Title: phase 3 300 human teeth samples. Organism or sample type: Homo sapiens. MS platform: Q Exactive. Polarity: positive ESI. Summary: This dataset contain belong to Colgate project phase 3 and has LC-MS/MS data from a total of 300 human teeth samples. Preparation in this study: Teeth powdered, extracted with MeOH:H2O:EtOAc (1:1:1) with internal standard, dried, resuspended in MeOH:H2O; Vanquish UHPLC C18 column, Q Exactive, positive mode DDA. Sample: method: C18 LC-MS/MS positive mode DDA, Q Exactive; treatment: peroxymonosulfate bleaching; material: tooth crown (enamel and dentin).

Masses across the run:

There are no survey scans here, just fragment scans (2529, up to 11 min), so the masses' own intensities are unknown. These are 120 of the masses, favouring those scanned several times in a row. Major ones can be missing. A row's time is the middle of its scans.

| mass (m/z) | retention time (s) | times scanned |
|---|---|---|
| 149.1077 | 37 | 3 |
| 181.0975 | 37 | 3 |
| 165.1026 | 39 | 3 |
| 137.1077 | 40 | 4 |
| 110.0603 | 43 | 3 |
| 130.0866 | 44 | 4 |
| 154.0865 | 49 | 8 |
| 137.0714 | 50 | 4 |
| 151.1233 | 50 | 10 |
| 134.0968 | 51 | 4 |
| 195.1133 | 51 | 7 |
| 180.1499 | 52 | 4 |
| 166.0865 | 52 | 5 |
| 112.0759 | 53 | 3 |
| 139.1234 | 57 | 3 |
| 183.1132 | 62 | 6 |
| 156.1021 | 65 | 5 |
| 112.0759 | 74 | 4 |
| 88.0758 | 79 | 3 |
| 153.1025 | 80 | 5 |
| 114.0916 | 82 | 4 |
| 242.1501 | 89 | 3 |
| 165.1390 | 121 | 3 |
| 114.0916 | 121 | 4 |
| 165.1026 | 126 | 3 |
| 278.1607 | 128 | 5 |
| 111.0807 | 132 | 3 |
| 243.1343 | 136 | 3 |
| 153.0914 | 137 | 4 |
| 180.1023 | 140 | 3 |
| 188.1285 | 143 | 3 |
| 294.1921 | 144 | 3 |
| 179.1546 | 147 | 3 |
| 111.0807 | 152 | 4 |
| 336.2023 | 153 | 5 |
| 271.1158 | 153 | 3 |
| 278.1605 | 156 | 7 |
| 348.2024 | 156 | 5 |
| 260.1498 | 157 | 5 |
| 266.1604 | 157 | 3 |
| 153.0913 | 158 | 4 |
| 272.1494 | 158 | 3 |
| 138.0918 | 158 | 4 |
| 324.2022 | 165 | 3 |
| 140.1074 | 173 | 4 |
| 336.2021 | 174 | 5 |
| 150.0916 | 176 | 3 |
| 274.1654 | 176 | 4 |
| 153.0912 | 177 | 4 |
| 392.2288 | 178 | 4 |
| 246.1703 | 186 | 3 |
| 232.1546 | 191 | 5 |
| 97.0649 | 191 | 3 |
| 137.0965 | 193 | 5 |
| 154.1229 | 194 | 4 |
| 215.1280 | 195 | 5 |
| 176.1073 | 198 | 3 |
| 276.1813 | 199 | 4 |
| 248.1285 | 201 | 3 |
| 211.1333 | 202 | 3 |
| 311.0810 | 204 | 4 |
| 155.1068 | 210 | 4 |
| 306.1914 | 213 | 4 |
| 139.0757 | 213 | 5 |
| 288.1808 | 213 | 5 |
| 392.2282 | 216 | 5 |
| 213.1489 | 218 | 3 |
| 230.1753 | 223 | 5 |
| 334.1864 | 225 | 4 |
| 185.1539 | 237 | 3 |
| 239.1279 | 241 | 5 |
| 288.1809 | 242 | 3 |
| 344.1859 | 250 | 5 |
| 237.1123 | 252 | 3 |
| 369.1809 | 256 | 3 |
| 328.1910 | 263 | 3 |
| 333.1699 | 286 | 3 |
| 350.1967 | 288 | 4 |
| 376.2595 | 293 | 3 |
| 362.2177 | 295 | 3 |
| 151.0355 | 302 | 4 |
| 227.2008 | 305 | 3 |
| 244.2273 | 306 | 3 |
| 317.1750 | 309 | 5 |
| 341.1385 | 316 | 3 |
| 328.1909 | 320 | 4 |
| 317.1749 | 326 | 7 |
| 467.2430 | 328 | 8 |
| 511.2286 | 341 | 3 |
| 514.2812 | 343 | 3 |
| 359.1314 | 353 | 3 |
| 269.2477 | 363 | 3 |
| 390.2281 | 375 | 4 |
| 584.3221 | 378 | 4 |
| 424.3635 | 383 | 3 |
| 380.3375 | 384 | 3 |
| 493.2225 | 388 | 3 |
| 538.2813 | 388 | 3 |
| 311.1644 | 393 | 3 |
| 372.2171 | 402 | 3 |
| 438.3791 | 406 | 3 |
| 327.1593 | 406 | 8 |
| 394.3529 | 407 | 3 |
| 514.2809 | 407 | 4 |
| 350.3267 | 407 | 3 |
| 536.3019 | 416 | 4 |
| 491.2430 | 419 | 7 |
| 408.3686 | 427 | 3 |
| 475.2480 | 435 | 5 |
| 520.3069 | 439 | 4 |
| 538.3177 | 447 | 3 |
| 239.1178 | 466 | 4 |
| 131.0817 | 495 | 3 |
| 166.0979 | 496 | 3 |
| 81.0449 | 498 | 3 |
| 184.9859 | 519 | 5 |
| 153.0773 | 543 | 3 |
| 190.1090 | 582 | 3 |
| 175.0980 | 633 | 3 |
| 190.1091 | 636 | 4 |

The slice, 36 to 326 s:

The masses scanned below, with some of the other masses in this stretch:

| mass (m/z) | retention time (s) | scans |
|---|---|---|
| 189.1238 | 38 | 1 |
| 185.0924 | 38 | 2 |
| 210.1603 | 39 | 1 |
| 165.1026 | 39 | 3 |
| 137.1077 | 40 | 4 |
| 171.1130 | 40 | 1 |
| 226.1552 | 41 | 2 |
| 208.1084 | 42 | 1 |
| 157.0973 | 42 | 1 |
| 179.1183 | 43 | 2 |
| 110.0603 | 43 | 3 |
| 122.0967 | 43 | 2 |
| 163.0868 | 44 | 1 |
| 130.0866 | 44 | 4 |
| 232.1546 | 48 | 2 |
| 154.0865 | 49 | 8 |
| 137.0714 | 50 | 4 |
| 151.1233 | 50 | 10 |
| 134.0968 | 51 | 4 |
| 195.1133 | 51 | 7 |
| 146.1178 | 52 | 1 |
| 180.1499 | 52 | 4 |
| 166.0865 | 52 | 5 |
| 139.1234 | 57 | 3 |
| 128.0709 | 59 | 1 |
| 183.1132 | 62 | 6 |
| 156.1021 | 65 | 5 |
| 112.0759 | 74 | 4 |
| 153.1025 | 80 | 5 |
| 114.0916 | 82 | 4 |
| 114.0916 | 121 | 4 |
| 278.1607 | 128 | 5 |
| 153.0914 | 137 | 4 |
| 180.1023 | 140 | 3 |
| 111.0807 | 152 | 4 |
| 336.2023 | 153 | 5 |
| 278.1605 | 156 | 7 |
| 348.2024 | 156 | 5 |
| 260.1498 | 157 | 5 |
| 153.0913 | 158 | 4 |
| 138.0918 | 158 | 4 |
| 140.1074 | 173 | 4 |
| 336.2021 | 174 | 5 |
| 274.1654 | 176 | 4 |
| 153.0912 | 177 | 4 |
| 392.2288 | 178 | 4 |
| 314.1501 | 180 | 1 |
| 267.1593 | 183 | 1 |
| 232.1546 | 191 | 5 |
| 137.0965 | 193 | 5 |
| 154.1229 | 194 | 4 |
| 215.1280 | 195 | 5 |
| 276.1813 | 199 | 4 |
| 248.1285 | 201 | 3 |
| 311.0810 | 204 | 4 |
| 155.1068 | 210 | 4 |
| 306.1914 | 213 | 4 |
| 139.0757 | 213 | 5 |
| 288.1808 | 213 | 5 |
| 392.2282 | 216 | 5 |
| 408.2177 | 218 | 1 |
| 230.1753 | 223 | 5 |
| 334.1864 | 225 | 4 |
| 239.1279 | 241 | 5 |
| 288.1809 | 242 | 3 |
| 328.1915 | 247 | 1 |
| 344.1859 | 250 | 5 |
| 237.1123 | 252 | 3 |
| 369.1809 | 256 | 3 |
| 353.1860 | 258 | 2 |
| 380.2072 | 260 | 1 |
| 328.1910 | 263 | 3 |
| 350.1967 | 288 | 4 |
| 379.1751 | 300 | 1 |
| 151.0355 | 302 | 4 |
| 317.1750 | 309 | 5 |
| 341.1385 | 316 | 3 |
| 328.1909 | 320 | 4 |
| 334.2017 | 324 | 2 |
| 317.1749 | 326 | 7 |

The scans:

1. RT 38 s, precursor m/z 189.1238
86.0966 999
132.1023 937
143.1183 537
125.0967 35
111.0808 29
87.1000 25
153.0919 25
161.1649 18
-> C8H17N2O3+; most likely C8H16N2O3 as [M+H]+. No structure assigned.
Possible structures for C8H16N2O3 [M+H]+ (probability):
  Gly-Ile, CCC(C)C(NC(=O)CN)C(=O)O: 0.15
  Gly-Leu, CC(C)CC(NC(=O)CN)C(=O)O: 0.12
  other: 0.73
Peak assignments:
  86.0966 C5H12N+
  132.1023 C6H14NO2+ (loss of C2H3NO)
  143.1183 C7H15N2O+ (loss of CH2O2)

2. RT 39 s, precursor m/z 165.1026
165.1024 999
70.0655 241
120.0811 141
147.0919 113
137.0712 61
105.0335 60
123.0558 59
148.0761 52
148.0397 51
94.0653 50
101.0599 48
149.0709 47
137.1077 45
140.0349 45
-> Composition C9H13N2O+; not identified further.
Peak assignments:
  70.0655 C4H8N+ (loss of C5H5NO)
  94.0653 C6H8N+ (loss of C3H5NO)
  105.0335 C7H5O+ (loss of C2H8N2)
  120.0811 C8H10N+ (loss of CH3NO)
  123.0558 C6H7N2O+ (loss of C3H6)
  137.0712 C7H9N2O+ (loss of C2H4)
  137.1077 C8H13N2+ (loss of CO)
  147.0919 C9H11N2+ (loss of H2O)
  148.0761 C9H10NO+ (loss of NH3)
  149.0709 C8H9N2O+ (loss of CH4)
  165.1024 precursor

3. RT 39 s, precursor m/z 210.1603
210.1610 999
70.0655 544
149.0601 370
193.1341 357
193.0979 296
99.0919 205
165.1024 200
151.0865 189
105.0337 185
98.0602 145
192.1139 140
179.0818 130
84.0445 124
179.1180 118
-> Composition C11H20N3O+; not identified further.
Peak assignments:
  70.0655 C4H8N+
  84.0445 C4H6NO+
  98.0602 C5H8NO+
  99.0919 C5H11N2+
  105.0337 C7H5O+
  151.0865 C8H11N2O+ (loss of C3H9N)
  165.1024 C9H13N2O+ (loss of C2H7N)
  179.1180 C10H15N2O+ (loss of CH5N)
  193.1341 C11H17N2O+ (loss of NH3)
  210.1610 precursor

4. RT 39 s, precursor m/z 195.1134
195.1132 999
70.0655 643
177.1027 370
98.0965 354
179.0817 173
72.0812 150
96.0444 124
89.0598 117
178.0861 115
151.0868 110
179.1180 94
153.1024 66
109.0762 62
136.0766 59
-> Composition C10H15N2O2+; not identified further.
Peak assignments:
  70.0655 C4H8N+
  72.0812 C4H10N+
  96.0444 C5H6NO+ (loss of C5H9NO)
  98.0965 C6H12N+ (loss of C4H3NO2)
  109.0762 C6H9N2+ (loss of C4H6O2)
  136.0766 C8H10NO+ (loss of C2H5NO)
  151.0868 C8H11N2O+ (loss of C2H4O)
  153.1024 C8H13N2O+ (loss of C2H2O)
  177.1027 C10H13N2O+ (loss of H2O)
  178.0861 C10H12NO2+ (loss of NH3)
  179.0817 C9H11N2O2+ (loss of CH4)
  195.1132 precursor

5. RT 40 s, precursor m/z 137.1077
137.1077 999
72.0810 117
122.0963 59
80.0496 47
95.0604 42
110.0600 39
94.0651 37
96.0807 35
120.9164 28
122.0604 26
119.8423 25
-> C8H13N2+; most likely C8H12N2 as [M+H]+. No structure assigned.
Peak assignments:
  72.0810 C4H10N+ (loss of C4H3N)
  80.0496 C5H6N+ (loss of C3H7N)
  94.0651 C6H8N+ (loss of C2H5N)
  95.0604 C5H7N2+ (loss of C3H6)
  96.0807 C6H10N+ (loss of C2H3N)
  137.1077 precursor

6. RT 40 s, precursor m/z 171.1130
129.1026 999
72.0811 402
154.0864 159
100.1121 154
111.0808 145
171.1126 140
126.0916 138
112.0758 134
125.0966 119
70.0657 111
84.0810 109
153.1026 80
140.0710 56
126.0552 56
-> Composition C8H15N2O2+; not identified further.
Peak assignments:
  70.0657 C4H8N+
  72.0811 C4H10N+ (loss of C4H5NO2)
  84.0810 C5H10N+ (loss of C3H5NO2)
  100.1121 C6H14N+ (loss of C2HNO2)
  111.0808 C7H11O+ (loss of CH4N2O)
  112.0758 C6H10NO+ (loss of C2H5NO)
  126.0552 C6H8NO2+ (loss of C2H7N)
  126.0916 C7H12NO+ (loss of CH3NO)
  129.1026 C6H13N2O+ (loss of C2H2O)
  140.0710 C7H10NO2+ (loss of CH5N)
  153.1026 C8H13N2O+ (loss of H2O)
  154.0864 C8H12NO2+ (loss of NH3)
  171.1126 precursor

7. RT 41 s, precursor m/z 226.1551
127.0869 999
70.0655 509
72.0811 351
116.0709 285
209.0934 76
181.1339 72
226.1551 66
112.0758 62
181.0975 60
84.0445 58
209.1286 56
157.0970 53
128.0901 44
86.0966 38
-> Composition C11H20N3O2+; not identified further.
Peak assignments:
  70.0655 C4H8N+
  72.0811 C4H10N+
  84.0445 C4H6NO+
  112.0758 C6H10NO+
  116.0709 C5H10NO2+
  127.0869 C6H11N2O+ (loss of C5H9NO)
  157.0970 C7H13N2O2+ (loss of C4H7N)
  181.0975 C9H13N2O2+ (loss of C2H7N)
  181.1339 C10H17N2O+ (loss of CH3NO)
  209.1286 C11H17N2O2+ (loss of NH3)
  226.1551 precursor

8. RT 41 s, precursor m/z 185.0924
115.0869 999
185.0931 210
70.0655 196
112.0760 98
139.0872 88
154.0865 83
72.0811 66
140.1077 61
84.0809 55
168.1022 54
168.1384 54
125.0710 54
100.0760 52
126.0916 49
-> Composition C8H13N2O3+; not identified further.
Peak assignments:
  70.0655 C4H8N+
  72.0811 C4H10N+
  84.0809 C5H10N+
  100.0760 C5H10NO+ (loss of C3H3NO2)
  112.0760 C6H10NO+ (loss of C2H3NO2)
  115.0869 C5H11N2O+ (loss of C3H2O2)
  125.0710 C6H9N2O+ (loss of C2H4O2)
  126.0916 C7H12NO+ (loss of CHNO2)
  139.0872 C7H11N2O+ (loss of CH2O2)
  185.0931 precursor

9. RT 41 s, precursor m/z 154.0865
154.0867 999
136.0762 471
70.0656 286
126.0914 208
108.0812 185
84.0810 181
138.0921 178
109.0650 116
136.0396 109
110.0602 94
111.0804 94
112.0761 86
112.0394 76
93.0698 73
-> Composition C8H12NO2+; not identified further.
Peak assignments:
  70.0656 C4H8N+ (loss of C4H4O2)
  84.0810 C5H10N+ (loss of C3H2O2)
  93.0698 C7H9+ (loss of CH3NO2)
  108.0812 C7H10N+ (loss of CH2O2)
  109.0650 C7H9O+ (loss of CH3NO)
  110.0602 C6H8NO+ (loss of C2H4O)
  111.0804 C7H11O+ (loss of HNCO)
  112.0394 C5H6NO2+ (loss of C3H6)
  112.0761 C6H10NO+ (loss of C2H2O)
  126.0914 C7H12NO+ (loss of CO)
  136.0762 C8H10NO+ (loss of H2O)
  154.0867 precursor

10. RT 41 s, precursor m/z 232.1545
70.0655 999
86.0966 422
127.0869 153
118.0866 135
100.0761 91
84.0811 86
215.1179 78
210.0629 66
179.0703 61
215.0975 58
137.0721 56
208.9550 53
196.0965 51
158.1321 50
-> Composition C11H22NO4+; not identified further.
Peak assignments:
  70.0655 C4H8N+
  84.0811 C5H10N+
  86.0966 C5H12N+
  100.0761 C5H10NO+
  118.0866 C5H12NO2+

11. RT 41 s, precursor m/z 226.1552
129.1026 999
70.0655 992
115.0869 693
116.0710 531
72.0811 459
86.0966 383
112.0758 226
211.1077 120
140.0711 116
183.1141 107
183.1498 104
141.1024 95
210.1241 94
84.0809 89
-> Composition C11H20N3O2+; not identified further.
Peak assignments:
  70.0655 C4H8N+
  72.0811 C4H10N+
  84.0809 C5H10N+
  86.0966 C5H12N+
  112.0758 C6H10NO+
  115.0869 C5H11N2O+
  116.0710 C5H10NO2+
  129.1026 C6H13N2O+ (loss of C5H7NO)
  140.0711 C7H10NO2+ (loss of C4H10N2)
  141.1024 C7H13N2O+ (loss of C4H7NO)
  183.1141 C9H15N2O2+ (loss of C2H5N)
  183.1498 C10H19N2O+ (loss of HNCO)
  210.1241 C10H16N3O2+ (loss of CH4)

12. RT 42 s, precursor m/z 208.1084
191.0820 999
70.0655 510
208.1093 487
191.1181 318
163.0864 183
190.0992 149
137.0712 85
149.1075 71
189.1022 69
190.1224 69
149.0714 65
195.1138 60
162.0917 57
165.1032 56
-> Composition C10H14N3O2+; not identified further.
Peak assignments:
  70.0655 C4H8N+
  137.0712 C7H9N2O+ (loss of C3H5NO)
  149.0714 C8H9N2O+ (loss of C2H5NO)
  149.1075 C9H13N2+ (loss of CHNO2)
  163.0864 C9H11N2O+ (loss of CH3NO)
  165.1032 C9H13N2O+ (loss of HNCO)
  191.0820 C10H11N2O2+ (loss of NH3)
  208.1093 precursor

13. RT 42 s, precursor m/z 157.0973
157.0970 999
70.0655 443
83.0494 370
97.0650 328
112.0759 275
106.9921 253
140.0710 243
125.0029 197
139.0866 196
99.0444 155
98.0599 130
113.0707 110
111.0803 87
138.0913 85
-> Composition C7H13N2O2+; not identified further.
Peak assignments:
  70.0655 C4H8N+ (loss of C3H5NO2)
  83.0494 C5H7O+ (loss of C2H6N2O)
  97.0650 C6H9O+ (loss of CH4N2O)
  98.0599 C5H8NO+ (loss of C2H5NO)
  99.0444 C5H7O2+ (loss of C2H6N2)
  112.0759 C6H10NO+ (loss of CH3NO)
  113.0707 C5H9N2O+ (loss of C2H4O)
  139.0866 C7H11N2O+ (loss of H2O)
  140.0710 C7H10NO2+ (loss of NH3)
  157.0970 precursor

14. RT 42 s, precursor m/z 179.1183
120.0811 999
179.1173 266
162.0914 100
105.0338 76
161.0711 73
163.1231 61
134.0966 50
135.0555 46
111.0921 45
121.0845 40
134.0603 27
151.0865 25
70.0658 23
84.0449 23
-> Composition C10H15N2O+; not identified further.
Peak assignments:
  105.0338 C7H5O+ (loss of C3H10N2)
  111.0921 C6H11N2+ (loss of C4H4O)
  120.0811 C8H10N+ (loss of C2H5NO)
  134.0966 C9H12N+ (loss of CH3NO)
  135.0555 C7H7N2O+ (loss of C3H8)
  162.0914 C10H12NO+ (loss of NH3)
  179.1173 precursor

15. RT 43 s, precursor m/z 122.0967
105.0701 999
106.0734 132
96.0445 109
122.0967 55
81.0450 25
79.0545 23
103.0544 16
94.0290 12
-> Composition C8H12N+; not identified further. Likely class: Benzene and substituted derivatives.
Peak assignments:
  105.0701 C8H9+ (loss of NH3)
  122.0967 precursor

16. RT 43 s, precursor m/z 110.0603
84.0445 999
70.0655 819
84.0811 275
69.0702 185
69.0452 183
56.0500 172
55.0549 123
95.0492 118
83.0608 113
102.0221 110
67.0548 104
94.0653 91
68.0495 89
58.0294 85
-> Composition C6H8NO+; not identified further.
Peak assignments:
  55.0549 C4H7+ (loss of C2HNO)
  56.0500 C3H6N+ (loss of C3H2O)
  58.0294 C2H4NO+ (loss of C4H4)
  67.0548 C5H7+ (loss of HNCO)
  68.0495 C4H6N+ (loss of C2H2O)
  84.0445 C4H6NO+ (loss of C2H2)

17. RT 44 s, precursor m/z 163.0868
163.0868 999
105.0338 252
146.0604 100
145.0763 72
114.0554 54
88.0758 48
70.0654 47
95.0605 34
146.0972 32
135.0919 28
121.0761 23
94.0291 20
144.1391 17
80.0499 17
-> Composition C9H11N2O+; not identified further.
Peak assignments:
  70.0654 C4H8N+ (loss of C5H3NO)
  80.0499 C5H6N+ (loss of C4H5NO)
  94.0291 C5H4NO+ (loss of C4H7N)
  95.0605 C5H7N2+ (loss of C4H4O)
  105.0338 C7H5O+ (loss of C2H6N2)
  121.0761 C7H9N2+ (loss of C2H2O)
  135.0919 C8H11N2+ (loss of CO)
  145.0763 C9H9N2+ (loss of H2O)
  146.0604 C9H8NO+ (loss of NH3)
  163.0868 precursor

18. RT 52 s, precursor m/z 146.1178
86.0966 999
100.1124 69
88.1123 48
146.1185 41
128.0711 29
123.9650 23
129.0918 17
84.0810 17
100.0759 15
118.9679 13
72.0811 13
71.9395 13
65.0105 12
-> Composition C7H16NO2+; not identified further.
Peak assignments:
  86.0966 C5H12N+ (loss of C2H4O2)
  88.1123 C5H14N+ (loss of C2H2O2)
  100.1124 C6H14N+ (loss of CH2O2)
  146.1185 precursor

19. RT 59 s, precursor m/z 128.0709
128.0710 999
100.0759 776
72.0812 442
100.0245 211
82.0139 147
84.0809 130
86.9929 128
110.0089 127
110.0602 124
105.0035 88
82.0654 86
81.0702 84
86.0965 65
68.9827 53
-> Composition C6H10NO2+; not identified further.
Peak assignments:
  72.0812 C4H10N+ (loss of C2O2)
  82.0654 C5H8N+ (loss of CH2O2)
  84.0809 C5H10N+ (loss of CO2)
  100.0759 C5H10NO+ (loss of CO)
  110.0602 C6H8NO+ (loss of H2O)
  128.0710 precursor

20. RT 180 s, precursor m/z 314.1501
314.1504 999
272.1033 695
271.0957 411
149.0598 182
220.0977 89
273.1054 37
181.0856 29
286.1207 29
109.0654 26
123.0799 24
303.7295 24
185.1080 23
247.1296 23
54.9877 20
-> Best formula C17H19N3O3 as [M+H]+; not identified further.
Peak assignments:
  149.0598 C9H9O2+
  181.0856 C10H13O3+
  220.0977 C12H14NO3+ (loss of C5H6N2)
  271.0957 C14H13N3O3+•
  272.1033 C14H14N3O3+ (loss of C3H6)
  314.1504 precursor

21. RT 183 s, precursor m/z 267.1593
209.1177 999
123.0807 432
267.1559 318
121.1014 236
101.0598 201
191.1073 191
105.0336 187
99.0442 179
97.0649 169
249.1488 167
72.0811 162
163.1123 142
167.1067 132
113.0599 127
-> Composition C15H23O4+; not identified further.
Peak assignments:
  97.0649 C6H9O+
  99.0442 C5H7O2+
  101.0598 C5H9O2+
  105.0336 C7H5O+
  113.0599 C6H9O2+
  121.1014 C9H13+
  163.1123 C11H15O+
  167.1067 C10H15O2+
  191.1073 C12H15O2+ (loss of C3H8O2)
  209.1177 C12H17O3+ (loss of C3H6O)
  249.1488 C15H21O3+ (loss of H2O)

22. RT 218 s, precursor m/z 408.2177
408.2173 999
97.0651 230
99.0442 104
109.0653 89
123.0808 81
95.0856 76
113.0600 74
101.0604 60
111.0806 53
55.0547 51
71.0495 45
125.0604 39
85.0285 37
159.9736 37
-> Precursor ion composition C25H30NO4+; no structure assigned.
Peak assignments:
  55.0547 C4H7+
  71.0495 C4H7O+
  85.0285 C4H5O2+
  95.0856 C7H11+
  97.0651 C6H9O+
  99.0442 C5H7O2+
  101.0604 C5H9O2+
  109.0653 C7H9O+
  111.0806 C7H11O+
  113.0600 C6H9O2+
  125.0604 C7H9O2+
  408.2173 precursor

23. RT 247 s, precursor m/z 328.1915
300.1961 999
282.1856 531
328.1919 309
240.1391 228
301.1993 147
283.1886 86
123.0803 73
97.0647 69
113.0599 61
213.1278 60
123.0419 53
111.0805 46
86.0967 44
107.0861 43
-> Ion formula probably C20H26NO3+.
Peak assignments:
  86.0967 C5H12N+
  97.0647 C6H9O+
  107.0861 C8H11+
  111.0805 C7H11O+
  113.0599 C6H9O2+
  213.1278 C15H17O+
  240.1391 C16H18NO+ (loss of C4H8O2)
  282.1856 C19H24NO+ (loss of CH2O2)
  300.1961 C19H26NO2+ (loss of CO)
  328.1919 precursor

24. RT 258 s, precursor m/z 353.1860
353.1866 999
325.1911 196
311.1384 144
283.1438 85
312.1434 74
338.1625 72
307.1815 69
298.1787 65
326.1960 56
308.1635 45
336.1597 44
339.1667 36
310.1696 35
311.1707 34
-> C21H25N2O3+; most likely C21H24N2O3 as [M+H]+. No structure assigned.
Peak assignments:
  283.1438 C17H19N2O2+ (loss of C4H6O)
  307.1815 C20H23N2O+ (loss of CH2O2)
  310.1696 C19H22N2O2+•
  325.1911 C20H25N2O2+ (loss of CO)
  336.1597 C21H22NO3+ (loss of NH3)
  338.1625 C20H22N2O3+•
  353.1866 precursor

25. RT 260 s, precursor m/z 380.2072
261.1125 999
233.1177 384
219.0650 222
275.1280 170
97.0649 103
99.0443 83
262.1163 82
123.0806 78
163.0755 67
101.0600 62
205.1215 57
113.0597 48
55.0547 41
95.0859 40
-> C20H30NO6+; most likely C20H26O6 as [M+NH4]+. No structure assigned.
Peak assignments:
  55.0547 C4H7+
  95.0859 C7H11+
  97.0649 C6H9O+
  99.0443 C5H7O2+
  101.0600 C5H9O2+
  113.0597 C6H9O2+
  163.0755 C10H11O2+
  219.0650 C12H11O4+
  233.1177 C14H17O3+
  261.1125 C15H17O4+
  275.1280 C16H19O4+

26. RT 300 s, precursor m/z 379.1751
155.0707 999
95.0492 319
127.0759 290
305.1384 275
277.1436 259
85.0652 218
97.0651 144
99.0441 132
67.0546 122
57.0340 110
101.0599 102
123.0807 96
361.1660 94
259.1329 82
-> C20H27O7+; most likely C20H26O7 as [M+H]+. No structure assigned.
Peak assignments:
  57.0340 C3H5O+
  67.0546 C5H7+
  85.0652 C5H9O+
  95.0492 C6H7O+
  97.0651 C6H9O+
  99.0441 C5H7O2+
  101.0599 C5H9O2+
  127.0759 C7H11O2+
  155.0707 C8H11O3+
  259.1329 C16H19O3+
  277.1436 C16H21O4+
  305.1384 C17H21O5+ (loss of C3H6O2)
  361.1660 C20H25O6+ (loss of H2O)

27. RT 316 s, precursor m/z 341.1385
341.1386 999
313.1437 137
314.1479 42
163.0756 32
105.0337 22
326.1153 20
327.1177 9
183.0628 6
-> Composition C20H21O5+; not identified further.
Peak assignments:
  105.0337 C7H5O+
  163.0756 C10H11O2+
  313.1437 C19H21O4+ (loss of CO)
  326.1153 C19H18O5+•
  341.1386 precursor

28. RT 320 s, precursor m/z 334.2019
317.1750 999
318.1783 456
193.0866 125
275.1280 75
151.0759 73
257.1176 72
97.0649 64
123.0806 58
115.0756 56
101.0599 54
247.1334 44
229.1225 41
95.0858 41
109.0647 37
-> C19H28NO4+; most likely C19H24O4 as [M+NH4]+. No structure assigned.
Peak assignments:
  95.0858 C7H11+
  97.0649 C6H9O+
  101.0599 C5H9O2+
  115.0756 C6H11O2+
  151.0759 C9H11O2+
  193.0866 C11H13O3+
  229.1225 C15H17O2+
  247.1334 C15H19O3+ (loss of C4H9NO)
  257.1176 C16H17O3+
  275.1280 C16H19O4+ (loss of C3H9N)
  317.1750 C19H25O4+ (loss of NH3)

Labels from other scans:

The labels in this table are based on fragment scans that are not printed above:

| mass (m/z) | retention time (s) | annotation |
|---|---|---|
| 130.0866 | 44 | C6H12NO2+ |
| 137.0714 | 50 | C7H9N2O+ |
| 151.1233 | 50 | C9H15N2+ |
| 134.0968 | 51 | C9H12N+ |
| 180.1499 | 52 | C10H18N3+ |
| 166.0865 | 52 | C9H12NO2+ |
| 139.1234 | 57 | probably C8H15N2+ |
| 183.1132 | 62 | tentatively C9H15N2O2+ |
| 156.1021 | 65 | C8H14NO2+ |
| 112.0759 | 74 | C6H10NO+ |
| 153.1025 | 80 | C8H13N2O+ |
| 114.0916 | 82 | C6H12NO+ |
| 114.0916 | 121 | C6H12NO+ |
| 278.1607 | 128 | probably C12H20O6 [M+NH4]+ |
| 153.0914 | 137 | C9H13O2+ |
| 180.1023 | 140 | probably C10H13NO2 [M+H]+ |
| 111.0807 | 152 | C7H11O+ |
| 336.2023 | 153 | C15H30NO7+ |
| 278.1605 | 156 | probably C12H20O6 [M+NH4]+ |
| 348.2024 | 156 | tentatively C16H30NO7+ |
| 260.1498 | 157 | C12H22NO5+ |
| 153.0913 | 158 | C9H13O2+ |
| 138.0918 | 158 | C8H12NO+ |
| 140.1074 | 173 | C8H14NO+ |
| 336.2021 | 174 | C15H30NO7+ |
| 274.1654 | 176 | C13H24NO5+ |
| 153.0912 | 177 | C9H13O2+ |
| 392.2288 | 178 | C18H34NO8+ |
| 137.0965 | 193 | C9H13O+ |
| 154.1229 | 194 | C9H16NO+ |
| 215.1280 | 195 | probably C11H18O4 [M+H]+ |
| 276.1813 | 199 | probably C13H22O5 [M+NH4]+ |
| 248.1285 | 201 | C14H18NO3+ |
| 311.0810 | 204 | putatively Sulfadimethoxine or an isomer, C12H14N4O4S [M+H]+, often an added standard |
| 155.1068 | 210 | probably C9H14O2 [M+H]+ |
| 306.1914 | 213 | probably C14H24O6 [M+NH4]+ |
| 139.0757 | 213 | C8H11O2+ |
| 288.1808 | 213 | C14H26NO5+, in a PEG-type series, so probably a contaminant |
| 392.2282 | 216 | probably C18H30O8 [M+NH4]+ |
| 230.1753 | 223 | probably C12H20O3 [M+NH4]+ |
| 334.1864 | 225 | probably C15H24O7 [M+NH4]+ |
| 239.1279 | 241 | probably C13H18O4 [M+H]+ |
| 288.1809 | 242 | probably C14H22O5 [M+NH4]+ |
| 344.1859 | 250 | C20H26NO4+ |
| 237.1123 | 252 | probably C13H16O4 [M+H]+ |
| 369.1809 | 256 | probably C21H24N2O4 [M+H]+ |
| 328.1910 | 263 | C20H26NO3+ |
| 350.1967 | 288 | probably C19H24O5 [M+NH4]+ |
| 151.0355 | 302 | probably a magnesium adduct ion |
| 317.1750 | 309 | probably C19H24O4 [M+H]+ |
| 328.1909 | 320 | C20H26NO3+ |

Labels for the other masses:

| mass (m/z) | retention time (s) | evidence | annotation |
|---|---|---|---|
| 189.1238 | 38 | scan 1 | probably C8H16N2O3 [M+H]+ |
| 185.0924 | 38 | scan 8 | C8H13N2O3+ |
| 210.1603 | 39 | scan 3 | C11H20N3O+ |
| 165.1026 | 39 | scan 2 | C9H13N2O+ |
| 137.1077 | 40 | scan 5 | probably C8H12N2 [M+H]+ |
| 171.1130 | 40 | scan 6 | C8H15N2O2+ |
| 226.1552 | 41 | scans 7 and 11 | C11H20N3O2+ |
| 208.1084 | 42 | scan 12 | C10H14N3O2+ |
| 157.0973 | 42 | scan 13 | C7H13N2O2+ |
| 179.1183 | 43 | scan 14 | C10H15N2O+ |
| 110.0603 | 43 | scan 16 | C6H8NO+ |
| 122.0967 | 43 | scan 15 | C8H12N+ |
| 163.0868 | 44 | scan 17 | C9H11N2O+ |
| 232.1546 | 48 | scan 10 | C11H22NO4+ |
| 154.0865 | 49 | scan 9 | C8H12NO2+ |
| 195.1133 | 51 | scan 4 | C10H15N2O2+ |
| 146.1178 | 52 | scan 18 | C7H16NO2+ |
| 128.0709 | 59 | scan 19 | C6H10NO2+ |
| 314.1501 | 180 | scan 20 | probably C17H19N3O3 [M+H]+ |
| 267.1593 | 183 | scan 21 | C15H23O4+ |
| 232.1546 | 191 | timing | probably [M+NH4]+ of the molecule that gives 215.1280 (C11H18O4) |
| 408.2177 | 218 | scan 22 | C25H30NO4+ |
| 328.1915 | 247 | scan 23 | tentatively C20H26NO3+ |
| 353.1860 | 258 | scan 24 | probably C21H24N2O3 [M+H]+ |
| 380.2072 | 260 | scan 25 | probably C20H26O6 [M+NH4]+ |
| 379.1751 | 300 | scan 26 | probably C20H26O7 [M+H]+ |
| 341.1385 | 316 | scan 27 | C20H21O5+ |
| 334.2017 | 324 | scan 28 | probably C19H24O4 [M+NH4]+ |
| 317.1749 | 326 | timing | probably [M+H]+ of the molecule that gives 334.2017 (C19H24O4) |

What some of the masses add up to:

- At 195 s, 2 masses probably come from one molecule, C11H18O4: 215.1280 [M+H]+ and 232.1546 [M+NH4]+.
- At 324 s, 2 masses probably come from one molecule, C19H24O4: 334.2017 [M+NH4]+ and 317.1749 [M+H]+.